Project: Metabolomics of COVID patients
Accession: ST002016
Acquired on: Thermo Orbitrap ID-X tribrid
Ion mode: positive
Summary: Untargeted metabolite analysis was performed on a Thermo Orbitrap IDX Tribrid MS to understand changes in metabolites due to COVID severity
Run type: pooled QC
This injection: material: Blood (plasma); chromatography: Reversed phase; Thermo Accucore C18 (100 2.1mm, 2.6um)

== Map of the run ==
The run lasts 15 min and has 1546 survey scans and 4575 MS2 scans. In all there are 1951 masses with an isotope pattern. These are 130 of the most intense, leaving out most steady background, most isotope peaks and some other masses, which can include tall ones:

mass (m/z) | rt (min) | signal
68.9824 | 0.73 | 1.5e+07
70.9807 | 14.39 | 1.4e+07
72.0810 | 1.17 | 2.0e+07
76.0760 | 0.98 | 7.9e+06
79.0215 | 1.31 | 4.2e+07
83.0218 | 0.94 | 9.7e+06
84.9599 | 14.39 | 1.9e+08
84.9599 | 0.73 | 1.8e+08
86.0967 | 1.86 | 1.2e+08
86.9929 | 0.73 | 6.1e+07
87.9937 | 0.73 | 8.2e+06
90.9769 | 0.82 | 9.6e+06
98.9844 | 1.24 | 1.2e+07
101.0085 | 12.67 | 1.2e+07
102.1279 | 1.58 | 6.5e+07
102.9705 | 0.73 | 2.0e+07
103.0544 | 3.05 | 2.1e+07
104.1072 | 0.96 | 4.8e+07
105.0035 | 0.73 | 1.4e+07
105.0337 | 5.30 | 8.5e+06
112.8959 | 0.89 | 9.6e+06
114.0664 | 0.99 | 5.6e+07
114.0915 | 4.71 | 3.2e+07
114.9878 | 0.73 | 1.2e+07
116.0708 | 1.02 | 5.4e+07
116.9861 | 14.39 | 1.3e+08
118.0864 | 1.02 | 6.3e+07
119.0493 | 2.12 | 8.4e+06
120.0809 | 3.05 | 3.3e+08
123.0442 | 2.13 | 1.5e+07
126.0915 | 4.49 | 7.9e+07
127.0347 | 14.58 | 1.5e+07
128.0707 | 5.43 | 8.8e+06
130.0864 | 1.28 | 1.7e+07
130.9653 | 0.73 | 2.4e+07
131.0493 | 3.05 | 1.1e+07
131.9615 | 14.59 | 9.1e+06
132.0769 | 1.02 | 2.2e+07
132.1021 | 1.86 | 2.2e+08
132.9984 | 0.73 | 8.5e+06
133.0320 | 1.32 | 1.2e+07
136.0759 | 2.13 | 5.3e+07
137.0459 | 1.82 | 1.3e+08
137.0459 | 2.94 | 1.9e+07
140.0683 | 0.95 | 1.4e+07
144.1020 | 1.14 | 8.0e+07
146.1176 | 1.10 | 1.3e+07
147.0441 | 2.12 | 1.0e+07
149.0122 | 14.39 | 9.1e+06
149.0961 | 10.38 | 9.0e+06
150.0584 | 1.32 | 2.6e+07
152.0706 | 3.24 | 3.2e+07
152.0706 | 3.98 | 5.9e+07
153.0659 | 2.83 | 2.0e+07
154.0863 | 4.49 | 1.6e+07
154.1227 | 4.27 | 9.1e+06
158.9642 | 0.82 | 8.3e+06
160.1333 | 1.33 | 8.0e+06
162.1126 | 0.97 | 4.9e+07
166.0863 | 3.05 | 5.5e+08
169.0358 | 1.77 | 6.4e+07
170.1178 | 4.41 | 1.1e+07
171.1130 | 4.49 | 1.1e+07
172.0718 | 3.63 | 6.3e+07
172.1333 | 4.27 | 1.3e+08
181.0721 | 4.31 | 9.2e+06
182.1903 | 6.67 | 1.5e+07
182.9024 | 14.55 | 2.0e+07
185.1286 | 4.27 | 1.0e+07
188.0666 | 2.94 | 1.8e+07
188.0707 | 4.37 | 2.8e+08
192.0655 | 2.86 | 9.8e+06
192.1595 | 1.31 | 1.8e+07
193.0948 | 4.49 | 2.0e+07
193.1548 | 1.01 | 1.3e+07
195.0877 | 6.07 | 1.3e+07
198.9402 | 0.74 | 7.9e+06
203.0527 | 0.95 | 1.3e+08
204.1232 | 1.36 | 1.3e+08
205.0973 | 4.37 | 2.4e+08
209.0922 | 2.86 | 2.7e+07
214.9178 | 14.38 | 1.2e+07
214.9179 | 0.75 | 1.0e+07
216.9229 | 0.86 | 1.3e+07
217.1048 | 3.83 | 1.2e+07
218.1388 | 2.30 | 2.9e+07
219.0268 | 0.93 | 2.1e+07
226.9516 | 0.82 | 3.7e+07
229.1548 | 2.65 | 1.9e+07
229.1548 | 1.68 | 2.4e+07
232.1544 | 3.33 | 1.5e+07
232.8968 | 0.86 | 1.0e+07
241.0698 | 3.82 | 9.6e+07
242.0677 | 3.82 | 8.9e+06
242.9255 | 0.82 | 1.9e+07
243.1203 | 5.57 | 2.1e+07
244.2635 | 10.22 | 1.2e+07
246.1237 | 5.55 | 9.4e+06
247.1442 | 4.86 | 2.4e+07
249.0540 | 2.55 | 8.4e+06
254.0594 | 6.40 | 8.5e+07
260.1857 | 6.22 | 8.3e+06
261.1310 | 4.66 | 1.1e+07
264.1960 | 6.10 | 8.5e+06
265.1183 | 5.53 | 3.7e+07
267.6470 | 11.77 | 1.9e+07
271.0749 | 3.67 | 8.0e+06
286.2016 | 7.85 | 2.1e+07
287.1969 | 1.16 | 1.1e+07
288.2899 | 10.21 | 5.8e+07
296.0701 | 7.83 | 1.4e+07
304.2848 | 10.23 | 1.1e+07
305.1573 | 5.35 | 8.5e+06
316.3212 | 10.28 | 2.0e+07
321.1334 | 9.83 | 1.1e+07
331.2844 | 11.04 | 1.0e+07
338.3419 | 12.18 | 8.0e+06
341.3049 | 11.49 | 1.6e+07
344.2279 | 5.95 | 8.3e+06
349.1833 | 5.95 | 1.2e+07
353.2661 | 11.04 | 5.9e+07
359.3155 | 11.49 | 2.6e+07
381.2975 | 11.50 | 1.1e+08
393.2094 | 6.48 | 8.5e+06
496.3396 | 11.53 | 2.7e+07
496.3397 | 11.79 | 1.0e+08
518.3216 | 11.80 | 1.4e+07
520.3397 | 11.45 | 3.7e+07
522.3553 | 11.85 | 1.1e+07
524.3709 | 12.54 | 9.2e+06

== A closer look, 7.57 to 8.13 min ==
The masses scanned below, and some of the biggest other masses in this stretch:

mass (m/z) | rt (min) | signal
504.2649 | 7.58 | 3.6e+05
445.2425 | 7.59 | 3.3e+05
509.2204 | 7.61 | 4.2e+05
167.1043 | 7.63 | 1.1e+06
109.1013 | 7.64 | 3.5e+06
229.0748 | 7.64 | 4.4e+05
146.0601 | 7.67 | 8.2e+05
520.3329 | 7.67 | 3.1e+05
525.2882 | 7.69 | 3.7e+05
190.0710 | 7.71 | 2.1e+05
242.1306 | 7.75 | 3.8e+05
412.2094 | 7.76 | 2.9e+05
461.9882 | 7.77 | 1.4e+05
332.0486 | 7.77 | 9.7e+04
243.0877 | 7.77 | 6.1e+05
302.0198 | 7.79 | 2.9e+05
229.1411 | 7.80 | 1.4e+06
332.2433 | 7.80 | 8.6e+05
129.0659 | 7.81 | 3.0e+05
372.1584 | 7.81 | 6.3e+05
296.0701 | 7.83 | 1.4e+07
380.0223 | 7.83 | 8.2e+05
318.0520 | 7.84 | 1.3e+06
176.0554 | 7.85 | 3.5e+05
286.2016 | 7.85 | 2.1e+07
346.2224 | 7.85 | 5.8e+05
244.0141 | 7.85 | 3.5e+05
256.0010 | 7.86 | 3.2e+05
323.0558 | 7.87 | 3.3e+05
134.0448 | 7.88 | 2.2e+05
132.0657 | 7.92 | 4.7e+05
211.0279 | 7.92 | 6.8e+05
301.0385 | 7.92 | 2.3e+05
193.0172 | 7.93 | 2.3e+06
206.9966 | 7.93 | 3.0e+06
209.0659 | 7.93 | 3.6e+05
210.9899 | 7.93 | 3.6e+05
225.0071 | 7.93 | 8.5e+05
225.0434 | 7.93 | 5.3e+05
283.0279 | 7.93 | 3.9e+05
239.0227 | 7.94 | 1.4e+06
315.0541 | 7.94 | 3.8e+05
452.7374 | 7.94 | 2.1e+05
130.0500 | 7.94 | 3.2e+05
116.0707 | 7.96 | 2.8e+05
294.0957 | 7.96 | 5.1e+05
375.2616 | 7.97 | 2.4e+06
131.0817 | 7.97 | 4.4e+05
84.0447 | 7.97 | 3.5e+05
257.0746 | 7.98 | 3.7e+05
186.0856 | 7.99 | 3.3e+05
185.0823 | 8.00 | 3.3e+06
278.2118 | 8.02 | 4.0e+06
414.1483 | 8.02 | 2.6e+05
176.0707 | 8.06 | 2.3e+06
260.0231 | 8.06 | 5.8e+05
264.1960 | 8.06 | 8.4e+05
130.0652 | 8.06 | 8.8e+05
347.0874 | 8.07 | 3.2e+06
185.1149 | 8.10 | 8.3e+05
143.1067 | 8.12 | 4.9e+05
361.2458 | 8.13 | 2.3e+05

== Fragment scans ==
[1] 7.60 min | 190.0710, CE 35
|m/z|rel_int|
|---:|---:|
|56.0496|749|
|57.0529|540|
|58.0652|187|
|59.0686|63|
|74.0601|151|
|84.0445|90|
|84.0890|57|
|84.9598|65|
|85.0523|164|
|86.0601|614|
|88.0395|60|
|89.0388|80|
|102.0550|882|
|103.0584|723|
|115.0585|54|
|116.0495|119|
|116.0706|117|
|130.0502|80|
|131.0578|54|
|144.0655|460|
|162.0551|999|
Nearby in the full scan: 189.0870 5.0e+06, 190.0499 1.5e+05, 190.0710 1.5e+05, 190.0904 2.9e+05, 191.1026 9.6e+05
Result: The ion is C7H12NO5+. Estimated probability 0.99. The spectrum may be mixed.
Peak assignments: m/z 144.0655 C6H10NO3+ (loss of CH2O2); m/z 130.0502 C5H8NO3+ (loss of C2H4O2); m/z 116.0706 C5H10NO2+ (loss of C2H2O3); m/z 102.0550 C4H8NO2+ (loss of C3H4O3); m/z 88.0395 C3H6NO2+; m/z 86.0601 C4H8NO+; m/z 84.0445 C4H6NO+; m/z 74.0601 C3H8NO+; m/z 58.0652 C3H8N+; m/z 56.0496 C3H6N+

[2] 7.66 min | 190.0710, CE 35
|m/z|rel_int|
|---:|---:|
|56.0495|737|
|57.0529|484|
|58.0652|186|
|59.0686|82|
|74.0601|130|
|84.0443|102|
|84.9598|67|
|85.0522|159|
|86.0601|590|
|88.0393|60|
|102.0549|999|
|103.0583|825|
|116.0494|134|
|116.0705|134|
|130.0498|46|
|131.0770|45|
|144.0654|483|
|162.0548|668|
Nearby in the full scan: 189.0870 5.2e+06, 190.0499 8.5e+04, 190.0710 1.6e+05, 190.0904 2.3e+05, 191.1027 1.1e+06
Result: The ion is C7H12NO5+. Estimated probability 0.99.
Peak assignments: m/z 144.0654 C6H10NO3+ (loss of CH2O2); m/z 130.0498 C5H8NO3+ (loss of C2H4O2); m/z 116.0705 C5H10NO2+ (loss of C2H2O3); m/z 102.0549 C4H8NO2+ (loss of C3H4O3); m/z 88.0393 C3H6NO2+; m/z 86.0601 C4H8NO+; m/z 84.0443 C4H6NO+; m/z 74.0601 C3H8NO+; m/z 58.0652 C3H8N+; m/z 56.0495 C3H6N+

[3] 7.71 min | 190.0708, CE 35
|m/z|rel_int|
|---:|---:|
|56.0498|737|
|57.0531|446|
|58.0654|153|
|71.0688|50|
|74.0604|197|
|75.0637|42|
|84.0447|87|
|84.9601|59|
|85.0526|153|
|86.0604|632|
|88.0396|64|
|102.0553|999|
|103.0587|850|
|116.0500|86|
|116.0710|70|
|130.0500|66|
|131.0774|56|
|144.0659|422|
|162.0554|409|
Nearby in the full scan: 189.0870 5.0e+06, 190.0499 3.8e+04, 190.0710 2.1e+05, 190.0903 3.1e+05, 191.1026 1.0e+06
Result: The ion is C7H12NO5+. Estimated probability 0.99.
Peak assignments: m/z 144.0659 C6H10NO3+ (loss of CH2O2); m/z 130.0500 C5H8NO3+ (loss of C2H4O2); m/z 116.0710 C5H10NO2+ (loss of C2H2O3); m/z 102.0553 C4H8NO2+ (loss of C3H4O3); m/z 88.0396 C3H6NO2+; m/z 86.0604 C4H8NO+; m/z 84.0447 C4H6NO+; m/z 74.0604 C3H8NO+; m/z 58.0654 C3H8N+; m/z 56.0498 C3H6N+

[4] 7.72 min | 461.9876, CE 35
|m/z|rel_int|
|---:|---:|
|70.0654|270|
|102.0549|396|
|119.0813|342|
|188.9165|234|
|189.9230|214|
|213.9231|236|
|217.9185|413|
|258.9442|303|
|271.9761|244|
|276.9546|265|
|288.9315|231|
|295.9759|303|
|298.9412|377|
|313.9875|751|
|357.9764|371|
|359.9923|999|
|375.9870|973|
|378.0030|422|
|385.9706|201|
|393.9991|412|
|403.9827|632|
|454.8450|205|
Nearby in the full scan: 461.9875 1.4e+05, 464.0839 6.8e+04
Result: Reads as inorganic or metal-containing ion. Estimated probability 0.80.

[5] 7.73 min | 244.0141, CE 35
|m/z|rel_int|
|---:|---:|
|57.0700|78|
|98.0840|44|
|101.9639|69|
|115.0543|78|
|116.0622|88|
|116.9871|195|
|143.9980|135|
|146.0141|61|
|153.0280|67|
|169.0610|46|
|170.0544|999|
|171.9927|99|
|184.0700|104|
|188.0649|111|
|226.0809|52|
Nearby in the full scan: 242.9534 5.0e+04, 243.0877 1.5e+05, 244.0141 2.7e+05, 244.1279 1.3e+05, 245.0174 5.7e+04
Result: Likely iron adduct ion: FeC7H12N2O4+. A better scan would help confirm this. Estimated probability 0.88.

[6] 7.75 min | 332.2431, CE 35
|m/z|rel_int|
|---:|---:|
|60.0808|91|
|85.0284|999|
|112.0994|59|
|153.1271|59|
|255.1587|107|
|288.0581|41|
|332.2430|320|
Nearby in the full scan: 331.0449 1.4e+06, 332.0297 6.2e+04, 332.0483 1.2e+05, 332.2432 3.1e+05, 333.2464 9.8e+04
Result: Fragments are those of a acylcarnitine. Mass fits CAR 10:0;O, C17H33NO5, as [M+H]+. The places of the oxygens and of any double bond are not determined.
Peak assignments: m/z 332.2430 C17H34NO5+ (precursor); m/z 255.1587 C14H23O4+; m/z 153.1271 C10H17O+; m/z 85.0284 C4H5O2+; m/z 60.0808 C3H10N+

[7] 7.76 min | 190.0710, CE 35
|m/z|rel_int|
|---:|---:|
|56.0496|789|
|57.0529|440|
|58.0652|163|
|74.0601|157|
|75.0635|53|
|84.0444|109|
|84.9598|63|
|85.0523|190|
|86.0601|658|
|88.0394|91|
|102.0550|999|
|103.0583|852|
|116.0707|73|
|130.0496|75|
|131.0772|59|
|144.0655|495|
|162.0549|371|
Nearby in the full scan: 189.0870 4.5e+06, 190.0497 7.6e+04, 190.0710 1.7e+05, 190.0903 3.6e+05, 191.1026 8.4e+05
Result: The ion is C7H12NO5+. Estimated probability 0.99.
Peak assignments: m/z 144.0655 C6H10NO3+ (loss of CH2O2); m/z 130.0496 C5H8NO3+ (loss of C2H4O2); m/z 116.0707 C5H10NO2+ (loss of C2H2O3); m/z 102.0550 C4H8NO2+ (loss of C3H4O3); m/z 88.0394 C3H6NO2+; m/z 86.0601 C4H8NO+; m/z 84.0444 C4H6NO+; m/z 74.0601 C3H8NO+; m/z 58.0652 C3H8N+; m/z 56.0496 C3H6N+

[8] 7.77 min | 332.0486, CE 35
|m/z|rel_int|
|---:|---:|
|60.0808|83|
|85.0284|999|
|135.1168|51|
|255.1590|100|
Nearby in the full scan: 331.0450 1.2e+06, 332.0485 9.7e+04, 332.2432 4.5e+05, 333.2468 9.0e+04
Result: Fragments with one fitting formula: 85.0284 C4H5O2+, 60.0808 C3H10N+. The spectrum may be mixed.

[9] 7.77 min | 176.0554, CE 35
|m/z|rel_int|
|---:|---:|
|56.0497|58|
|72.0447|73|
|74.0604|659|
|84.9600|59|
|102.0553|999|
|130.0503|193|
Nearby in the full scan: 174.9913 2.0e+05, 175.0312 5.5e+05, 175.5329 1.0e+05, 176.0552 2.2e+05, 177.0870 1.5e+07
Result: C6H10NO5+; most likely C6H9NO5 as [M+H]+. No structure assigned. Estimated probability 0.95.
Peak assignments: m/z 130.0503 C5H8NO3+ (loss of CH2O2); m/z 102.0553 C4H8NO2+ (loss of C2H2O3); m/z 74.0604 C3H8NO+; m/z 72.0447 C3H6NO+; m/z 56.0497 C3H6N+
Candidates for C6H9NO5 [M+H]+, with the chance of each: 2-[carboxymethyl(2-oxoethyl)amino]acetic acid, O=CCN(CC(=O)O)CC(=O)O (10%); not listed (90%)

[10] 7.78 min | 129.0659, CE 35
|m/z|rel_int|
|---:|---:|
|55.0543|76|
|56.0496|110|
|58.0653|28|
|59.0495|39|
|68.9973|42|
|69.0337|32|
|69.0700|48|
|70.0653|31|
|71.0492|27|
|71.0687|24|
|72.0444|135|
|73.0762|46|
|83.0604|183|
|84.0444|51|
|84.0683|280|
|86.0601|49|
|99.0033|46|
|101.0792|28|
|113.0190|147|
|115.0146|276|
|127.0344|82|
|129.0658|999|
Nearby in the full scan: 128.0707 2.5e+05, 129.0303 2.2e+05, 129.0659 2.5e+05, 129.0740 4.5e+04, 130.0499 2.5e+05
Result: The ion is C5H9N2O2+. Estimated probability 0.98.
Peak assignments: m/z 129.0658 C5H9N2O2+ (precursor); m/z 86.0601 C4H8NO+ (loss of HNCO); m/z 84.0444 C4H6NO+ (loss of CH3NO); m/z 83.0604 C4H7N2+ (loss of CH2O2); m/z 73.0762 C3H9N2+ (loss of C2O2); m/z 72.0444 C3H6NO+ (loss of C2H3NO); m/z 71.0492 C4H7O+ (loss of CH2N2O); m/z 70.0653 C4H8N+ (loss of CHNO2); m/z 69.0337 C4H5O+ (loss of CH4N2O); m/z 68.9973 C3HO2+ (loss of C2H8N2); m/z 59.0495 C3H7O+ (loss of C2H2N2O); m/z 58.0653 C3H8N+ (loss of C2HNO2); m/z 56.0496 C3H6N+ (loss of C2H3NO2); m/z 55.0543 C4H7+ (loss of CH2N2O2)

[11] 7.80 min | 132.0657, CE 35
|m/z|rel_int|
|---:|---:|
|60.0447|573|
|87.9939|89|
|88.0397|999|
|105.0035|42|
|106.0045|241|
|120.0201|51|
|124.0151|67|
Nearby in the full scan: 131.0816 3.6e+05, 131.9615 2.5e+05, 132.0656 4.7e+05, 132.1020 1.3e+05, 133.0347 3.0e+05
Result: C5H10NO3+; most likely C5H9NO3 as [M+H]+. No structure assigned. Estimated probability 0.72.
Peak assignments: m/z 88.0397 C3H6NO2+ (loss of C2H4O); m/z 60.0447 C2H6NO+ (loss of C3H4O2)

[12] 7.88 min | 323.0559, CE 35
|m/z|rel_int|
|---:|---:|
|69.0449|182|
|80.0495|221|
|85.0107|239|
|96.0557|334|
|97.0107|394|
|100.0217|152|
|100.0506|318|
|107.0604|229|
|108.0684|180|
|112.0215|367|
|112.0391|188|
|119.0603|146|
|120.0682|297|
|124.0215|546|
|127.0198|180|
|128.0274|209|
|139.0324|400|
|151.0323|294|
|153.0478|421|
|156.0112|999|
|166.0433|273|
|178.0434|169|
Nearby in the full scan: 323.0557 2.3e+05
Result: Tentatively O=C(Cn1cnnn1)NC1C(=O)N2C3=C(COC3=O)CSC12 or a related isomer (C11H10N6O4S, [M+H]+). Estimated probability 0.50.
Peak assignments: m/z 178.0434 C8H8N3S+; m/z 166.0433 C7H8N3S+; m/z 156.0112 C6H6NO2S+; m/z 153.0478 C7H9N2S+; m/z 151.0323 C7H7N2S+; m/z 139.0324 C6H7N2S+; m/z 128.0274 C4H6N3S+; m/z 127.0198 C4H5N3S+•; m/z 124.0215 C6H6NS+; m/z 120.0682 C7H8N2+•; m/z 119.0603 C7H7N2+; m/z 112.0391 C5H6NO2+; m/z 112.0215 C5H6NS+; m/z 108.0684 C6H8N2+•; m/z 107.0604 C6H7N2+; m/z 100.0506 C3H6N3O+; m/z 100.0217 C4H6NS+; m/z 97.0107 C5H5S+; m/z 96.0557 C4H6N3+; m/z 85.0107 C4H5S+; m/z 80.0495 C5H6N+; m/z 69.0449 C3H5N2+
Candidates, with the chance of each: O=C(Cn1cnnn1)NC1C(=O)N2C3=C(COC3=O)CSC12 as [M+H]+ (40%); O=C(Cn1cnnn1)NC1C(=O)N2C(C(=O)O)=C(CO)CSC12 as [M+H-H2O]+ (3%); not listed (57%)

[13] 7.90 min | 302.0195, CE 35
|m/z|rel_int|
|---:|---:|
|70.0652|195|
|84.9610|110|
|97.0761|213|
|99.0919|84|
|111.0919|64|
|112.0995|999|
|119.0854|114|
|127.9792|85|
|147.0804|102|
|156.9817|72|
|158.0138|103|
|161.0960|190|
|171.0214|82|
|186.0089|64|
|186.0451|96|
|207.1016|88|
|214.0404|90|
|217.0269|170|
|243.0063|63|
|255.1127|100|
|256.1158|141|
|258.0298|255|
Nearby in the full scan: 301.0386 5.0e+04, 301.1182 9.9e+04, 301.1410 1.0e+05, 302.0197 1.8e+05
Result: Likely iron adduct ion: FeC9H14N2O6+. A better scan would help confirm this. Estimated probability 0.75.

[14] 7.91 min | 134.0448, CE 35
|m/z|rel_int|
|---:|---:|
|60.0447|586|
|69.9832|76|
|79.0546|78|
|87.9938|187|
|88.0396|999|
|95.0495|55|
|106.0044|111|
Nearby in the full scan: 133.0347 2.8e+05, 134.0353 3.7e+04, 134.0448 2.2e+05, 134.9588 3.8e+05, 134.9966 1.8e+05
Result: Likely Iminodiacetic acid, O=C(O)CNCC(=O)O (C4H7NO4, [M+H]+). Estimated probability 0.79.
Peak assignments: m/z 88.0396 C3H6NO2+ (loss of CH2O2); m/z 60.0447 C2H6NO+ (loss of C2H2O3)
Candidates for C4H7NO4 [M+H]+, with the chance of each: Iminodiacetic acid, O=C(O)CNCC(=O)O (79%); not listed (21%)

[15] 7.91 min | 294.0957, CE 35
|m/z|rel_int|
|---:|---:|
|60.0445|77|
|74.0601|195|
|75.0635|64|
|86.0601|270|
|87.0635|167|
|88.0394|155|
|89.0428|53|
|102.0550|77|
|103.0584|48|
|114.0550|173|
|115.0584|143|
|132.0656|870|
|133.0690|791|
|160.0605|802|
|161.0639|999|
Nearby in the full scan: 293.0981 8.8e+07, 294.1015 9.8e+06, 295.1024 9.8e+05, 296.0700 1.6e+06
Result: Fragments with one fitting formula: 160.0605 C6H10NO4+, 132.0656 C5H10NO3+, 114.0550 C5H8NO2+, 102.0550 C4H8NO2+, 88.0394 C3H6NO2+, 86.0601 C4H8NO+, 74.0601 C3H8NO+, 60.0445 C2H6NO+. The spectrum may be mixed.

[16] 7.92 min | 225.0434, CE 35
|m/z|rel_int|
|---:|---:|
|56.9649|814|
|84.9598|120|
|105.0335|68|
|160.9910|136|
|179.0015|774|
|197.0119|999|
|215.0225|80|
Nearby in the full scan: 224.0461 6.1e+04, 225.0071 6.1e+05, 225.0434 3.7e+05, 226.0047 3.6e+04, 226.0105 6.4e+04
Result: Reads as metal adduct ion. Estimated probability 0.76. The spectrum may be mixed.

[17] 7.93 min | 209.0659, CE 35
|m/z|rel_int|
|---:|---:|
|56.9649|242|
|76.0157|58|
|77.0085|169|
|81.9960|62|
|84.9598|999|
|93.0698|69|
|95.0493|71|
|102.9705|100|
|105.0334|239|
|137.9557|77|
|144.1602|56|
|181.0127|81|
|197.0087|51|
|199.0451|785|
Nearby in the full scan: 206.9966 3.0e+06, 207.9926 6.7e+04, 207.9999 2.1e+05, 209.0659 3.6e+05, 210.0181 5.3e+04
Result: Unassigned.

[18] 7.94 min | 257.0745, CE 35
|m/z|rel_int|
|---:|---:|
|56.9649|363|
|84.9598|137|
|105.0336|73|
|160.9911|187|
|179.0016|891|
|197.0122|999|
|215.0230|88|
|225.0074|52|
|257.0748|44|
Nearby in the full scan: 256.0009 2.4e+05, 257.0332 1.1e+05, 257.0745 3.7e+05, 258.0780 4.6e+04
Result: Tentative composition C8H14N2NaO6+. Possibly formed in the source. Much of the strong signal is not assigned to this ion.

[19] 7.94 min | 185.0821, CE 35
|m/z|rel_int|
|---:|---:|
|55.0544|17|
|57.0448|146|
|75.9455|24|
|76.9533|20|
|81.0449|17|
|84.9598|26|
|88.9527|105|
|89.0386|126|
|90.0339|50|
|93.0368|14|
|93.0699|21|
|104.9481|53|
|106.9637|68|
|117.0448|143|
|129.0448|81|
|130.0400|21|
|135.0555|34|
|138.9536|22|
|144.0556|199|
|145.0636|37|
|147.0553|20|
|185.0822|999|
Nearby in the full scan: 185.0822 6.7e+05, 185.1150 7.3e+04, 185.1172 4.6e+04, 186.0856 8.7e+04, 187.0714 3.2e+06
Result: The ion is C10H9N4+. Estimated probability 0.99.
Peak assignments: m/z 185.0822 C10H9N4+ (precursor); m/z 145.0636 C8H7N3+•; m/z 144.0556 C8H6N3+ (loss of C2H3N); m/z 130.0400 C7H4N3+ (loss of C3H5N); m/z 129.0448 C8H5N2+ (loss of C2H4N2); m/z 117.0448 C7H5N2+ (loss of C3H4N2); m/z 90.0339 C6H4N+ (loss of C4H5N3); m/z 89.0386 C7H5+ (loss of C3H4N4); m/z 81.0449 C4H5N2+; m/z 57.0448 C2H5N2+

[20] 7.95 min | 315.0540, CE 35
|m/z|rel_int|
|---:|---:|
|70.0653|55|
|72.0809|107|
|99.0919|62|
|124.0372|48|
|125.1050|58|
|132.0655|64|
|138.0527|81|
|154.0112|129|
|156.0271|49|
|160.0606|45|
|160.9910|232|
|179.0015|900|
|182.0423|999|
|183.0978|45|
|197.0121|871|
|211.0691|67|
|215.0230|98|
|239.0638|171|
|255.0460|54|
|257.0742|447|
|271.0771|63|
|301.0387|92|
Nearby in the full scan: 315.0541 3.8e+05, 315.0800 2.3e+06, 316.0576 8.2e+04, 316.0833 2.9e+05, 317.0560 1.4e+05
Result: Fragments with one fitting formula: 99.0919 C5H11N2+, 72.0809 C4H10N+, 70.0653 C4H8N+. The spectrum may be mixed.

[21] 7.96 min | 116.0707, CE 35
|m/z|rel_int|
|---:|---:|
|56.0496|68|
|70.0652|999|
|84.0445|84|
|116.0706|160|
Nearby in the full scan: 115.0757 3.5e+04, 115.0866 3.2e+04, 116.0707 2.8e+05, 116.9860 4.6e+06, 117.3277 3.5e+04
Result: The ion is C5H10NO2+. Estimated probability 1.00. Class: Carboxylic acids and derivatives.
Peak assignments: m/z 116.0706 C5H10NO2+ (precursor); m/z 84.0445 C4H6NO+ (loss of CH4O); m/z 70.0652 C4H8N+ (loss of CH2O2); m/z 56.0496 C3H6N+ (loss of C2H4O2)

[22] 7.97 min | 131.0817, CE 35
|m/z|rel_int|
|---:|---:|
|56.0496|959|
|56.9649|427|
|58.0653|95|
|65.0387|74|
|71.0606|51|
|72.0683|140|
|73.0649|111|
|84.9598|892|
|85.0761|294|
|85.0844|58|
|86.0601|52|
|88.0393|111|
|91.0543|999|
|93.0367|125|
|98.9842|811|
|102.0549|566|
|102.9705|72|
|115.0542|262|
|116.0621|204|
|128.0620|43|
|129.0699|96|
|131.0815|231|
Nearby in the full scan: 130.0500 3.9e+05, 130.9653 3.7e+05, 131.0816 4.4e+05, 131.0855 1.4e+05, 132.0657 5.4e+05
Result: C5H11N2O2+; most likely C5H10N2O2 as [M+H]+. No structure assigned. Much of the strong signal is not assigned to this ion. The spectrum may be mixed.

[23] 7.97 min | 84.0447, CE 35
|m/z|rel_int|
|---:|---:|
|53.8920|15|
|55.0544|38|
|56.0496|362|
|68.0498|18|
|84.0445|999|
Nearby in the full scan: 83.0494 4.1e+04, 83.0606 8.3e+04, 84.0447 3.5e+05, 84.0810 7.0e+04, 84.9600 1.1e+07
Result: C4H6NO+; most likely C4H5NO as [M+H]+. No structure assigned. Estimated probability 0.73.
Peak assignments: m/z 84.0445 C4H6NO+ (precursor); m/z 56.0496 C3H6N+ (loss of CO)

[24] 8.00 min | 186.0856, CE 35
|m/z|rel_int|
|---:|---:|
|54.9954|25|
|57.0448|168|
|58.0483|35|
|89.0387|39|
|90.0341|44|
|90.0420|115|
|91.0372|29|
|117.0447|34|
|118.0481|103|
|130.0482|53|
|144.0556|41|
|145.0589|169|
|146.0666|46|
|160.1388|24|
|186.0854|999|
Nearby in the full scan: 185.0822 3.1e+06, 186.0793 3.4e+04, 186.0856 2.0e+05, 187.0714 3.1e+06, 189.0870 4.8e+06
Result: The ion is C10H9N4+. The selected precursor is its M+1 isotope peak.

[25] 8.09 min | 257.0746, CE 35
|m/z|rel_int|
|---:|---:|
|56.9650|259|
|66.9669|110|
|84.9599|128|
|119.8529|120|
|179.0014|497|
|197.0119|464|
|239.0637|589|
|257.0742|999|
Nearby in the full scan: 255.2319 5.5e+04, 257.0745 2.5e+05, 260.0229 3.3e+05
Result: The ion is C8H14N2NaO6+. Another ion of the same compound would help confirm this.

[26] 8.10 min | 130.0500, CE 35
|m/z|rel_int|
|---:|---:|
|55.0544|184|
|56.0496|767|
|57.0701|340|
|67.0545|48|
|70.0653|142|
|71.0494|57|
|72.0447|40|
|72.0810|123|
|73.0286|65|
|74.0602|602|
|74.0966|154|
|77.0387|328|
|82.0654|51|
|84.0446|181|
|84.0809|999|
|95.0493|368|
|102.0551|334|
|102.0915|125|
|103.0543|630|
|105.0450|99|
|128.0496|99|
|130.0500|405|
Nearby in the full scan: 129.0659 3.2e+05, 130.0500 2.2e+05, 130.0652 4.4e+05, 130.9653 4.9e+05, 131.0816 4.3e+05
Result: The ion is C5H8NO3+. The spectrum may be mixed.

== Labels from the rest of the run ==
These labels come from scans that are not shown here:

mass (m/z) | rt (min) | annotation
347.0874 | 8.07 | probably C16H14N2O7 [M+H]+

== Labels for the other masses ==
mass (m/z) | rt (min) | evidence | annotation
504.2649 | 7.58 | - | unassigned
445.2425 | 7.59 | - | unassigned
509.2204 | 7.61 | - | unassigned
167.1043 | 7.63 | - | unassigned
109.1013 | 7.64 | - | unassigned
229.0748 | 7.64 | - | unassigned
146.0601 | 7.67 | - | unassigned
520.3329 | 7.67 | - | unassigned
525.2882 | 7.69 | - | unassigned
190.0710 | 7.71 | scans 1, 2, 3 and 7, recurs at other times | C7H12NO5+ (the spectrum may be mixed) (perhaps background, or a peak's tail)
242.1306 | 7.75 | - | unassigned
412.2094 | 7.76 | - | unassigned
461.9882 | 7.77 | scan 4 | probably an inorganic or metal-containing ion
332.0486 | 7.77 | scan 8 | unassigned
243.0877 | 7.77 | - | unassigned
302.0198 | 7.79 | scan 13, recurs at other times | probably an iron adduct ion (perhaps background, or a peak's tail)
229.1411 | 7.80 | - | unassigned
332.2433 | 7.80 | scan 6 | CAR 10:0;O, C17H33NO5 [M+H]+
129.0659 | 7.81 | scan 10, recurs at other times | C5H9N2O2+ (perhaps background, or a peak's tail)
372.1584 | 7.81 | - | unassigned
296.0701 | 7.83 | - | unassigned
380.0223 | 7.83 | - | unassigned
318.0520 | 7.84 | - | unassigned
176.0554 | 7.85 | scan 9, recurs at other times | probably C6H9NO5 [M+H]+ (perhaps background, or a peak's tail)
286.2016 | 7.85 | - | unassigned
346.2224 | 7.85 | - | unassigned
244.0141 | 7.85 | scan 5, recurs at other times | probably an iron adduct ion (perhaps background, or a peak's tail)
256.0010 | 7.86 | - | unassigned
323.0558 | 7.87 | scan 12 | tentatively O=C(Cn1cnnn1)NC1C(=O)N2C3=C(COC3=O)CSC12 or an isomer, C11H10N6O4S [M+H]+
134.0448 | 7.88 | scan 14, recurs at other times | likely Iminodiacetic acid, C4H7NO4 [M+H]+ (perhaps background, or a peak's tail)
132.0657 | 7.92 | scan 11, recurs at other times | probably C5H9NO3 [M+H]+ (perhaps background, or a peak's tail)
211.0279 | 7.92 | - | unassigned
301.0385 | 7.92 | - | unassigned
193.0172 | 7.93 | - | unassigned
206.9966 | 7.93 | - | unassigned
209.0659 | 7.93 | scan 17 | unassigned
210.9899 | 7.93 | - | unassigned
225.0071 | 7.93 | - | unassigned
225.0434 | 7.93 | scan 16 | probably a metal adduct ion
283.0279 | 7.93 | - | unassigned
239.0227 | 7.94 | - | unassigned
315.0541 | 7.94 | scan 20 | unassigned
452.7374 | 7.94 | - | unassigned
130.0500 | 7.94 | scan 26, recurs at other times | probably C5H8NO3+ (the spectrum may be mixed) (perhaps background, or a peak's tail)
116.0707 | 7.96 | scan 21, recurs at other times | C5H10NO2+ (perhaps background, or a peak's tail)
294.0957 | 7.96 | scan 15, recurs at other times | unassigned (perhaps background, or a peak's tail)
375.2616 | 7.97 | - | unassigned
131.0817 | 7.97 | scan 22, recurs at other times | probably C5H10N2O2 [M+H]+ (the spectrum may be mixed) (perhaps background, or a peak's tail)
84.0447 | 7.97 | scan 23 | probably C4H5NO [M+H]+
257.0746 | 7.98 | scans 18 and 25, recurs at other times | tentatively C8H14N2NaO6+ (the spectrum may be mixed) (perhaps background, or a peak's tail)
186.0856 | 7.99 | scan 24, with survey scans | probably an isotope peak of 185.0823
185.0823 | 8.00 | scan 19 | C10H9N4+
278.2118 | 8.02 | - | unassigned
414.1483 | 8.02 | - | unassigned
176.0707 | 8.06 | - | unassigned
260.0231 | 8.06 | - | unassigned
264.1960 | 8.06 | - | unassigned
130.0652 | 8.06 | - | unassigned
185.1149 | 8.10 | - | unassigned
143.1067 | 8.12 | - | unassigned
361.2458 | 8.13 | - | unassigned